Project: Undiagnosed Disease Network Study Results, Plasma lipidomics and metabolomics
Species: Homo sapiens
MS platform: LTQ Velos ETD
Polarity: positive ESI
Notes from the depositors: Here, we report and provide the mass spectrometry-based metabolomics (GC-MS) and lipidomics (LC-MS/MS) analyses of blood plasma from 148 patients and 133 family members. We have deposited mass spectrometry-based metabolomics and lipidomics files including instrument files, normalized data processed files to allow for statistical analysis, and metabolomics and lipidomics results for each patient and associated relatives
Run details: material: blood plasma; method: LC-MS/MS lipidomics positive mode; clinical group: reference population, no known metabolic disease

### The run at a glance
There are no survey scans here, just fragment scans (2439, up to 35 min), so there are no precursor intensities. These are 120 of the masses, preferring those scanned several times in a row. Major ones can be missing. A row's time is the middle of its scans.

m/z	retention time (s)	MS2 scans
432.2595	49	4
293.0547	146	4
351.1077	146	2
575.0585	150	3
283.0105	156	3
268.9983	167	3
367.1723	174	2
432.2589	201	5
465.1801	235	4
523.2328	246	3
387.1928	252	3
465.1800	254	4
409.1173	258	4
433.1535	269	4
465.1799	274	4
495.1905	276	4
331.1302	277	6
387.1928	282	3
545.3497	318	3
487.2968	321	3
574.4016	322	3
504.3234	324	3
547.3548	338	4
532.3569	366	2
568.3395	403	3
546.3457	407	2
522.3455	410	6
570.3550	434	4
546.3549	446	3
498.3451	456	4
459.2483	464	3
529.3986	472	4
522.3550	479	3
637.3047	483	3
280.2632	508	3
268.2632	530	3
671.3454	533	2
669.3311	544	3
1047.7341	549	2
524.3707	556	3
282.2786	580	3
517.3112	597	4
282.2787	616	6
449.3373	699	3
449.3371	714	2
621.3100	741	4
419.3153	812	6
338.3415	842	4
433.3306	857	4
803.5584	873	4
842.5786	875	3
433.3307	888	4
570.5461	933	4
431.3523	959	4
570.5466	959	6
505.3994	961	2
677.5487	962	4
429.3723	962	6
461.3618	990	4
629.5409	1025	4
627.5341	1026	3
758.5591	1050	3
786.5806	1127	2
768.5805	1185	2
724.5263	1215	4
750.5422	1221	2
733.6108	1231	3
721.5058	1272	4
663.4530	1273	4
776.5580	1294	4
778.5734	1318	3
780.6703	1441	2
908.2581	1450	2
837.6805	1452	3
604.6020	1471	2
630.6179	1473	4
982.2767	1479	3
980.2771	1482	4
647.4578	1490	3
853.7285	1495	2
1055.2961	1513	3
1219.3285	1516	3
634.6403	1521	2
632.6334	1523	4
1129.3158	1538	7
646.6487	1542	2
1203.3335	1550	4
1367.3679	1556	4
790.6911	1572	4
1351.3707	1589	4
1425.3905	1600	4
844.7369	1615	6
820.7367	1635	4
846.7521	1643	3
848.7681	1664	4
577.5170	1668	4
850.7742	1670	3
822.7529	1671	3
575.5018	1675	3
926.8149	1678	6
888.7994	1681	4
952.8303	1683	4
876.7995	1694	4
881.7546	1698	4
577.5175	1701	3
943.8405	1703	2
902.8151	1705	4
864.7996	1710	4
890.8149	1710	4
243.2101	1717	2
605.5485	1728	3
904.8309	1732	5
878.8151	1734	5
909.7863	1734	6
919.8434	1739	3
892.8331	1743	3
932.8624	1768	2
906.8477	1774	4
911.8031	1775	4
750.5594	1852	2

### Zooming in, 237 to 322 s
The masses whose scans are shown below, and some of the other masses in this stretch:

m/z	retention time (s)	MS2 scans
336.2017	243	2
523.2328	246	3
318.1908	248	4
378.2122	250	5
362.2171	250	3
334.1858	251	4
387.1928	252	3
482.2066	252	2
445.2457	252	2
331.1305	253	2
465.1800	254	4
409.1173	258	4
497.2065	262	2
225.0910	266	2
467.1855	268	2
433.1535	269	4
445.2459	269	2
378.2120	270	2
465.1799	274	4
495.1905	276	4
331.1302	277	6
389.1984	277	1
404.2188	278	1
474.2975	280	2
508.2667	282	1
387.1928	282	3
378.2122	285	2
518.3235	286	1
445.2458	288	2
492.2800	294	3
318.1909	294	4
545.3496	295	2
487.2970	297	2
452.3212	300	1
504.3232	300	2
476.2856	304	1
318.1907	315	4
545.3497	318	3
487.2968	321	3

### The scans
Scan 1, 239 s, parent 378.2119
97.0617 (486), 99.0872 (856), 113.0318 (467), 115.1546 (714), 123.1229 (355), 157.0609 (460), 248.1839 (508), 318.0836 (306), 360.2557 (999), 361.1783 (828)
Best ion formula, uncertain: C17H32NO8+. This scan alone may not settle the call. Much of the strong signal is not assigned to this ion.

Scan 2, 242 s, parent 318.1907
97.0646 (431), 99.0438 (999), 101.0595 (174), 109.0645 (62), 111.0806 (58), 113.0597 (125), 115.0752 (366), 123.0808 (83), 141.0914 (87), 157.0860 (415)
The ion is C15H28NO6+. Estimated probability 0.98.
Peak formulas, by exact mass: 157.0860 = C8H13O3+ (C7H15NO3 lost) | 141.0914 = C8H13O2+ (C7H15NO4 lost) | 123.0808 = C8H11O+ (C7H17NO5 lost) | 115.0752 = C6H11O2+ | 113.0597 = C6H9O2+ | 111.0806 = C7H11O+ | 109.0645 = C7H9O+ | 101.0595 = C5H9O2+ | 99.0438 = C5H7O2+ | 97.0646 = C6H9O+

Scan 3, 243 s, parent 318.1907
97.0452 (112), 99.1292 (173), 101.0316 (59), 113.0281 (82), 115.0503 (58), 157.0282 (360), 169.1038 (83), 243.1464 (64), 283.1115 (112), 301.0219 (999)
The ion is C15H28NO6+. This scan alone may not settle the call. Much of the strong signal is not assigned to this ion.

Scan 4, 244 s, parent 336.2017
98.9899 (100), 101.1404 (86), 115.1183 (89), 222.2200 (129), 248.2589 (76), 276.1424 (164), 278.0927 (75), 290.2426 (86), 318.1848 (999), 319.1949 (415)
Best ion formula, uncertain: C15H30NO7+. This ion alone may not settle the call.

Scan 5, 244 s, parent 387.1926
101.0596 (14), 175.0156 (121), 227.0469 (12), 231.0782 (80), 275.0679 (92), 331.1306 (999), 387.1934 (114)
Mass differences fit C4H8 to 331.1306. Formula candidates: C19H32O6P+, score 0.56; C24H28NaO3+, score 0.09. The first would be C19H31O6P as [M+H]+. Under C19H32O6P+: fragment formulas: 331.1306 C15H24O6P+, 275.0679 C11H16O6P+, 231.0782 C10H16O4P+, 175.0156 C6H8O4P+. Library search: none.

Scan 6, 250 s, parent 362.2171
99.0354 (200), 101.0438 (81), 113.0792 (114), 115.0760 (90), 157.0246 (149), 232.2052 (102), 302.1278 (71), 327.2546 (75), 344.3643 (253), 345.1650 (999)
The ion is C17H32NO7+. This scan alone may not settle the call. Much of the strong signal is not assigned to this ion.

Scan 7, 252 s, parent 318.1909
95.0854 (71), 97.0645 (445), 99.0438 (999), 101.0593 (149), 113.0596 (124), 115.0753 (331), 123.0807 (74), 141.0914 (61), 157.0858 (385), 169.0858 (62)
The ion is C15H28NO6+. Estimated probability 0.99.
Peak formulas, by exact mass: 169.0858 = C9H13O3+ (C6H15NO3 lost) | 157.0858 = C8H13O3+ (C7H15NO3 lost) | 141.0914 = C8H13O2+ (C7H15NO4 lost) | 123.0807 = C8H11O+ (C7H17NO5 lost) | 115.0753 = C6H11O2+ | 113.0596 = C6H9O2+ | 101.0593 = C5H9O2+ | 99.0438 = C5H7O2+ | 97.0645 = C6H9O+ | 95.0854 = C7H11+

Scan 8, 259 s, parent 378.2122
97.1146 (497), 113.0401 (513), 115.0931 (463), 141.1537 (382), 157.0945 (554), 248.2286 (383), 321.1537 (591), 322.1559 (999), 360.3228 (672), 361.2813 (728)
Best ion formula, uncertain: C17H32NO8+. This scan alone may not settle the call. Much of the strong signal is not assigned to this ion.

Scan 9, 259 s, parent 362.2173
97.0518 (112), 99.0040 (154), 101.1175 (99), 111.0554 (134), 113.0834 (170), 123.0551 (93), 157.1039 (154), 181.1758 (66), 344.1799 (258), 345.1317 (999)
The ion is C17H32NO7+. This scan alone may not settle the call. Much of the strong signal is not assigned to this ion.

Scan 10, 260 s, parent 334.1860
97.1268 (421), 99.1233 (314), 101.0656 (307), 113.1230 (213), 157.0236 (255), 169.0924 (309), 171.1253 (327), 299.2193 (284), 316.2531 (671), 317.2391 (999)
Best ion formula, uncertain: C15H28NO7+. This scan alone may not settle the call. Much of the strong signal is not assigned to this ion.

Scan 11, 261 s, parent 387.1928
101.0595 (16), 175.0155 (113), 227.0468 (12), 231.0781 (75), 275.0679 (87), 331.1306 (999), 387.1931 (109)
Mass differences fit C4H8 to 331.1306. Formula candidates: C19H32O6P+, score 0.55; C24H28NaO3+, score 0.09. The first would be C19H31O6P as [M+H]+. Under C19H32O6P+: fragments: 331.1306 C15H24O6P+, 275.0679 C11H16O6P+, 231.0781 C10H16O4P+, 175.0155 C6H8O4P+. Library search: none.

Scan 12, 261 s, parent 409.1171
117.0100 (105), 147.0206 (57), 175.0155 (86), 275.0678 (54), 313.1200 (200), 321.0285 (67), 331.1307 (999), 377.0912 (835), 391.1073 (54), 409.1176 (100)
Reads as metal adduct ion. Estimated probability 0.80.

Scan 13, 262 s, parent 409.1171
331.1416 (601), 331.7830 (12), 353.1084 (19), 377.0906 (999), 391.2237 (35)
Reads as metal adduct ion. This scan alone may not settle the call. Estimated probability 0.79.

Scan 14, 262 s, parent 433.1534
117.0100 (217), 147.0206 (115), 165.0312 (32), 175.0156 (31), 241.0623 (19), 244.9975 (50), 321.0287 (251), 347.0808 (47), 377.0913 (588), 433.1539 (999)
Best ion formula, uncertain: C19H31O7P2+. Estimated probability 0.54.
Structure candidates for C19H30O7P2 [M+H]+, most likely first: 16% CC(C)(C)c1ccc(OP2(=O)OCC3(COP(=O)(O)C3)CO2)c(C(C)(C)C)c1 (in silico) | 84% not listed
Peak formulas, by exact mass: 433.1539 = precursor | 377.0913 = C15H23O7P2+ (C4H8 lost) | 347.0808 = C14H21O6P2+ (C5H10O lost) | 321.0287 = C11H15O7P2+ (C8H16 lost) | 244.9975 = C5H11O7P2+ (C14H20 lost) | 175.0156 = C6H8O4P+ | 165.0312 = C5H10O4P+ | 147.0206 = C5H8O3P+

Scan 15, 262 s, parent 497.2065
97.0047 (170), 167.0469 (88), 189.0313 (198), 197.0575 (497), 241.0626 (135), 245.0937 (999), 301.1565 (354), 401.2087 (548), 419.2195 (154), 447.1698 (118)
Best ion formula, uncertain: C21H39O9P2+. Estimated probability 0.51.
Peak formulas, by exact mass: 447.1698 = C20H33O7P2+ | 401.2087 = C20H34O6P+ (CH5O3P lost) | 301.1565 = C15H26O4P+ (C6H13O5P lost) | 245.0937 = C11H18O4P+ | 241.0626 = C11H14O4P+ | 197.0575 = C6H14O5P+ | 189.0313 = C7H10O4P+ | 167.0469 = C5H12O4P+ | 97.0047 = CH6O3P+

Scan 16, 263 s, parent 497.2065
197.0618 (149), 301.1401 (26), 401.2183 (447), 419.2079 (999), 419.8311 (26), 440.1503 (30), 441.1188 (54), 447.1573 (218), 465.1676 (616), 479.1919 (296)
Formula candidates: C22H33N4O7S+, score 0.12. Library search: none.

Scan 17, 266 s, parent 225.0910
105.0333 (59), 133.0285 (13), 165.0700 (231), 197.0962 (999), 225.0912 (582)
Tentatively methyl 2-hydroxy-2,2-diphenylacetate, COC(=O)C(O)(c1ccccc1)c1ccccc1 (C15H14O3, [M+H-H2O]+). Estimated probability 0.69.
Structure candidates for C15H14O3 [M+H-H2O]+, most likely first: 69% methyl 2-hydroxy-2,2-diphenylacetate, COC(=O)C(O)(c1ccccc1)c1ccccc1 | 31% not listed
Peak formulas, by exact mass: 225.0912 = precursor | 197.0962 = C14H13O+ (CO lost) | 165.0700 = C13H9+ (C2H4O2 lost) | 105.0333 = C7H5O+ (C8H8O lost)

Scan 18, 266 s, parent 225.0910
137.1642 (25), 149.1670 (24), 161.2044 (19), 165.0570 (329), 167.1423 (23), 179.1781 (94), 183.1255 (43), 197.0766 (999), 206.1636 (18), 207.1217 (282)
Best ion formula, uncertain: C15H13O2+. This scan alone may not settle the call. Much of the strong signal is not assigned to this ion.

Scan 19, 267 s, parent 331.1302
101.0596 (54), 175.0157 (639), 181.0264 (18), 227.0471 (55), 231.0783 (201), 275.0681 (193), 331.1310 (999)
Best ion formula, uncertain: C15H24O6P+. Estimated probability 0.50.
Structure candidates for C15H23O6P [M+H]+, most likely first: 15% CCCCOP(=O)(OCC1(CO)COC1)Oc1ccccc1 (in silico) | 85% not listed
Peak formulas, by exact mass: 331.1310 = precursor | 275.0681 = C11H16O6P+ (C4H8 lost) | 231.0783 = C10H16O4P+ (C5H8O2 lost) | 227.0471 = C10H12O4P+ (C5H12O2 lost) | 175.0157 = C6H8O4P+ (C9H16O2 lost) | 101.0596 = C5H9O2+

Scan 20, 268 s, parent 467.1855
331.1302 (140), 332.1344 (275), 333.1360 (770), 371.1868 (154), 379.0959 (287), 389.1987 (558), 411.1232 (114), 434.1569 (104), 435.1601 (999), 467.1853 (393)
Mass differences fit CH4O to 435.1601, C4H8 to 411.1232. Formula candidates: C20H36O8PS+, score 0.11. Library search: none.

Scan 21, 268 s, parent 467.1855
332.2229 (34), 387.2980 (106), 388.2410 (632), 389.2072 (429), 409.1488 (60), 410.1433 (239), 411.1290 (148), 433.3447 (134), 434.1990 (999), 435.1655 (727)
Best ion formula, uncertain: C23H27N6O3S+. Much of the strong signal is not assigned to this ion.

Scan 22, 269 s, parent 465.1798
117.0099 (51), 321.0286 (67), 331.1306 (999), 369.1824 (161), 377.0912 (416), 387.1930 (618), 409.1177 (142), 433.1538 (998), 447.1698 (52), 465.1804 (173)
Mass differences fit CH4O to 433.1538, C4H8 to 409.1177. Formula candidates: C20H35O8P2+, score 0.60. The first would be C20H34O8P2 as [M+H]+. Under C20H35O8P2+: fragment formulas: 447.1698 C20H33O7P2+, 433.1538 C19H31O7P2+, 409.1177 C16H27O8P2+, 377.0912 C15H23O7P2+, 369.1824 C19H30O5P+, 321.0286 C11H15O7P2+. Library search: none.

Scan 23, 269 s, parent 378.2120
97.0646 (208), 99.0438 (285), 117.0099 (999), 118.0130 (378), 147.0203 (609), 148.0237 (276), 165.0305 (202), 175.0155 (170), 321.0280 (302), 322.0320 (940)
Best ion formula, uncertain: C17H32NO8+. This scan alone may not settle the call.

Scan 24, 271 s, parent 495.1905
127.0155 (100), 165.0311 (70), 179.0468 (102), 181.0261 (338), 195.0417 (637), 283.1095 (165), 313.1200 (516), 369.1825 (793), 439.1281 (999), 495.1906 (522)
Mass differences fit C4H8 to 439.1281. Formula candidates: C21H37O9P2+, score 0.80. The first would be C21H36O9P2 as [M+H]+. Under C21H37O9P2+: assigned product ions: 439.1281 C17H29O9P2+, 369.1825 C19H30O5P+, 313.1200 C15H22O5P+, 283.1095 C14H20O4P+, 195.0417 C6H12O5P+, 181.0261 C5H10O5P+, 179.0468 C6H12O4P+, 165.0311 C5H10O4P+, 127.0155 C2H8O4P+. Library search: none.

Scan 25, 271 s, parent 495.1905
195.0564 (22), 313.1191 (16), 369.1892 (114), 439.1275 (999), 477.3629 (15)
Mass differences fit C4H8 to 439.1275. Formula candidates: C21H37O9P2+, score 0.71. The first would be C21H36O9P2 as [M+H]+. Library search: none.

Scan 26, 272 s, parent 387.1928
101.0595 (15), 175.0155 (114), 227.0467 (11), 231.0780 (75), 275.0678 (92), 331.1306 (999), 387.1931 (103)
Mass differences fit C4H8 to 331.1306. Formula candidates: C19H32O6P+, score 0.55. The first would be C19H31O6P as [M+H]+. Under C19H32O6P+: assigned product ions: 331.1306 C15H24O6P+, 275.0678 C11H16O6P+, 231.0780 C10H16O4P+, 175.0155 C6H8O4P+. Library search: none.

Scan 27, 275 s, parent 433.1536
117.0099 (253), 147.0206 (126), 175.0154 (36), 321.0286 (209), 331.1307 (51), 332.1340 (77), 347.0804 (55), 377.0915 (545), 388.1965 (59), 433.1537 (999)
Best ion formula, uncertain: C19H31O7P2+. Estimated probability 0.54.
Structure candidates for C19H30O7P2 [M+H]+, most likely first: 16% CC(C)(C)c1ccc(OP2(=O)OCC3(COP(=O)(O)C3)CO2)c(C(C)(C)C)c1 (in silico) | 84% not listed
Peak formulas, by exact mass: 433.1537 = precursor | 377.0915 = C15H23O7P2+ (C4H8 lost) | 347.0804 = C14H21O6P2+ (C5H10O lost) | 321.0286 = C11H15O7P2+ (C8H16 lost) | 175.0154 = C6H8O4P+ | 147.0206 = C5H8O3P+

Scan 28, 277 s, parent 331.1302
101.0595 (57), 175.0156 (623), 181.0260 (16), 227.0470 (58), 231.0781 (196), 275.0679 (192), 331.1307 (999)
Best ion formula, uncertain: C15H24O6P+. Estimated probability 0.50.
Structure candidates for C15H23O6P [M+H]+, most likely first: 15% CCCCOP(=O)(OCC1(CO)COC1)Oc1ccccc1 (in silico) | 85% not listed
Peak formulas, by exact mass: 331.1307 = precursor | 275.0679 = C11H16O6P+ (C4H8 lost) | 231.0781 = C10H16O4P+ (C5H8O2 lost) | 227.0470 = C10H12O4P+ (C5H12O2 lost) | 175.0156 = C6H8O4P+ (C9H16O2 lost) | 101.0595 = C5H9O2+

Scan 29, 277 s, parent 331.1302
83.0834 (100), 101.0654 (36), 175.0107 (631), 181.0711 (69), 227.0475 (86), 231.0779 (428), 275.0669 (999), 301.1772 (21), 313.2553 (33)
Best ion formula, uncertain: C18H15N6O+. Possibly formed in the source. Estimated probability 0.51.
Peak formulas, by exact mass: 231.0779 = C15H9N3+•

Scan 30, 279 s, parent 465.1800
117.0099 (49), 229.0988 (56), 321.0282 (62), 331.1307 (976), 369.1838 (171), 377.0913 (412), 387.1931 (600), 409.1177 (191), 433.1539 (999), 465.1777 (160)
Mass differences fit CH4O to 433.1539, C4H8 to 409.1177. Formula candidates: C20H35O8P2+, score 0.55. The first would be C20H34O8P2 as [M+H]+. Under C20H35O8P2+: assigned product ions: 433.1539 C19H31O7P2+, 409.1177 C16H27O8P2+, 377.0913 C15H23O7P2+, 369.1838 C19H30O5P+, 321.0282 C11H15O7P2+, 229.0988 C11H18O3P+. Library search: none.

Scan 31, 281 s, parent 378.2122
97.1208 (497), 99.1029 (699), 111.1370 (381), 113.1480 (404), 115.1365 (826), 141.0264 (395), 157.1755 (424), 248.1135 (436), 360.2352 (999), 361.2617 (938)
Best ion formula, uncertain: C17H32NO8+. This scan alone may not settle the call.

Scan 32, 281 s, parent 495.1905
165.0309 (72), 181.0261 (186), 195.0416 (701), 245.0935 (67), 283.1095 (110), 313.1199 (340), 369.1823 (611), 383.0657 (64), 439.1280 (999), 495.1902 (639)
Mass differences fit C4H8 to 439.1280. Formula candidates: C21H37O9P2+, score 0.80. The first would be C21H36O9P2 as [M+H]+. Under C21H37O9P2+: assigned product ions: 439.1280 C17H29O9P2+, 383.0657 C13H21O9P2+, 369.1823 C19H30O5P+, 313.1199 C15H22O5P+, 283.1095 C14H20O4P+, 245.0935 C11H18O4P+, 195.0416 C6H12O5P+, 181.0261 C5H10O5P+, 165.0309 C5H10O4P+. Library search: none.

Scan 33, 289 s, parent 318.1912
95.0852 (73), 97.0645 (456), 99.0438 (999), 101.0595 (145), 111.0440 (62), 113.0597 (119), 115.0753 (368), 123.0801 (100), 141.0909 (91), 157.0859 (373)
The ion is C15H28NO6+. Estimated probability 0.98.
Peak formulas, by exact mass: 157.0859 = C8H13O3+ (C7H15NO3 lost) | 141.0909 = C8H13O2+ (C7H15NO4 lost) | 123.0801 = C8H11O+ (C7H17NO5 lost) | 115.0753 = C6H11O2+ | 113.0597 = C6H9O2+ | 111.0440 = C6H7O2+ | 101.0595 = C5H9O2+ | 99.0438 = C5H7O2+ | 97.0645 = C6H9O+ | 95.0852 = C7H11+

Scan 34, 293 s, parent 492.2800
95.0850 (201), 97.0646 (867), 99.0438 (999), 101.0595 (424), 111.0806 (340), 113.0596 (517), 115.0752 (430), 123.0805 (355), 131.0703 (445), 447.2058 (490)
The ion is C23H42NO10+. Estimated probability 0.95.
Peak formulas, by exact mass: 131.0703 = C6H11O3+ | 123.0805 = C8H11O+ | 115.0752 = C6H11O2+ | 113.0596 = C6H9O2+ | 111.0806 = C7H11O+ | 101.0595 = C5H9O2+ | 99.0438 = C5H7O2+ | 97.0646 = C6H9O+ | 95.0850 = C7H11+

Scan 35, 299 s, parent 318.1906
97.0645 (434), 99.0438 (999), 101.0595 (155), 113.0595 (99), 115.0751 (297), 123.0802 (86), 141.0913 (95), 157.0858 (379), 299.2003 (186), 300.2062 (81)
C15H28NO6+; most likely C15H24O6 as [M+NH4]+. No structure assigned. Estimated probability 0.91.
Peak formulas, by exact mass: 157.0858 = C8H13O3+ (C7H15NO3 lost) | 141.0913 = C8H13O2+ (C7H15NO4 lost) | 123.0802 = C8H11O+ (C7H17NO5 lost) | 115.0751 = C6H11O2+ | 113.0595 = C6H9O2+ | 101.0595 = C5H9O2+ | 99.0438 = C5H7O2+ | 97.0645 = C6H9O+

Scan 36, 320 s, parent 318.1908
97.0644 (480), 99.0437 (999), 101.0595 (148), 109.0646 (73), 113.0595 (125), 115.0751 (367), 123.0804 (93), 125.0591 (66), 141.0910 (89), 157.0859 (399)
The ion is C15H28NO6+. Estimated probability 0.98.
Peak formulas, by exact mass: 157.0859 = C8H13O3+ (C7H15NO3 lost) | 141.0910 = C8H13O2+ (C7H15NO4 lost) | 125.0591 = C7H9O2+ (C8H19NO4 lost) | 123.0804 = C8H11O+ (C7H17NO5 lost) | 115.0751 = C6H11O2+ | 113.0595 = C6H9O2+ | 109.0646 = C7H9O+ | 101.0595 = C5H9O2+ | 99.0437 = C5H7O2+ | 97.0644 = C6H9O+

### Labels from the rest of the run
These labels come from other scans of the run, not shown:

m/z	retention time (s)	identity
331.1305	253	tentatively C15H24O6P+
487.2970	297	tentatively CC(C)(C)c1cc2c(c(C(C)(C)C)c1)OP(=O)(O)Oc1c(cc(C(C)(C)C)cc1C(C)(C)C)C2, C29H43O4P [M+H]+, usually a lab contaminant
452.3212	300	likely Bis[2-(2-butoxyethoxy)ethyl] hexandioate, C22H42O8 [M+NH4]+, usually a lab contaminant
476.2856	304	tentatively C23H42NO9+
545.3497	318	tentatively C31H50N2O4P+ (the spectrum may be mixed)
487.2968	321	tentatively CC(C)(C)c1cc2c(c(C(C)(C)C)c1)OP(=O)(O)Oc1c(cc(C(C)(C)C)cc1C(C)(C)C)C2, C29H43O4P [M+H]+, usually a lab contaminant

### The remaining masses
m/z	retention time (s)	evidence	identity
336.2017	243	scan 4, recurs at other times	tentatively C15H30NO7+ (perhaps background, or a peak's tail)
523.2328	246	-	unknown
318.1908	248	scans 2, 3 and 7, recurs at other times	C15H28NO6+ (perhaps background, or a peak's tail)
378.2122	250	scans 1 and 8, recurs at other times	tentatively C17H32NO8+ (the spectrum may be mixed) (perhaps background, or a peak's tail)
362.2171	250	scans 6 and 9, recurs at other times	probably C17H32NO7+ (the spectrum may be mixed) (perhaps background, or a peak's tail)
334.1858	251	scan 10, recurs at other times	tentatively C15H28NO7+ (the spectrum may be mixed) (perhaps background, or a peak's tail)
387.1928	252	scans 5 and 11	unknown
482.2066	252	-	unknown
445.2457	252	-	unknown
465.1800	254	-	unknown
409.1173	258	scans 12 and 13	probably a metal adduct ion
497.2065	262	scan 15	tentatively C21H39O9P2+
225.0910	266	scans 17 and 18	tentatively methyl 2-hydroxy-2,2-diphenylacetate, C15H14O3 [M+H-H2O]+
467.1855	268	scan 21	tentatively C23H27N6O3S+ (the spectrum may be mixed)
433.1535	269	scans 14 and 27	tentatively C19H31O7P2+
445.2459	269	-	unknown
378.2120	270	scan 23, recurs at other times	tentatively C17H32NO8+ (perhaps background, or a peak's tail)
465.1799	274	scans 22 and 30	unknown
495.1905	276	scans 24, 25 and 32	unknown
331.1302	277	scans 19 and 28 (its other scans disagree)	tentatively C15H24O6P+
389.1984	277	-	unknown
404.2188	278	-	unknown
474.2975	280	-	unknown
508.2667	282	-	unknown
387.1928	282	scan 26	unknown
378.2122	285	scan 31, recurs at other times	tentatively C17H32NO8+ (perhaps background, or a peak's tail)
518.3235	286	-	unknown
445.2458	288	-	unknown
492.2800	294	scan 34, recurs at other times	C23H42NO10+ (perhaps background, or a peak's tail)
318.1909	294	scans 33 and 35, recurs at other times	probably C15H24O6 [M+NH4]+ (perhaps background, or a peak's tail)
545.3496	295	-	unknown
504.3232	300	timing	probably [M+NH4]+ of the molecule that gives 487.2970 (C29H43O4P), usually a lab contaminant
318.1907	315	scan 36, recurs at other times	C15H28NO6+ (perhaps background, or a peak's tail)

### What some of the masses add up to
- At 297 s, 2 masses probably come from one molecule, tentatively CC(C)(C)c1cc2c(c(C(C)(C)C)c1)OP(=O)(O)Oc1c(cc(C(C)(C)C)cc1C(C)(C)C)C2 (C29H43O4P), usually a lab contaminant: 487.2970 [M+H]+ and 504.3232 [M+NH4]+.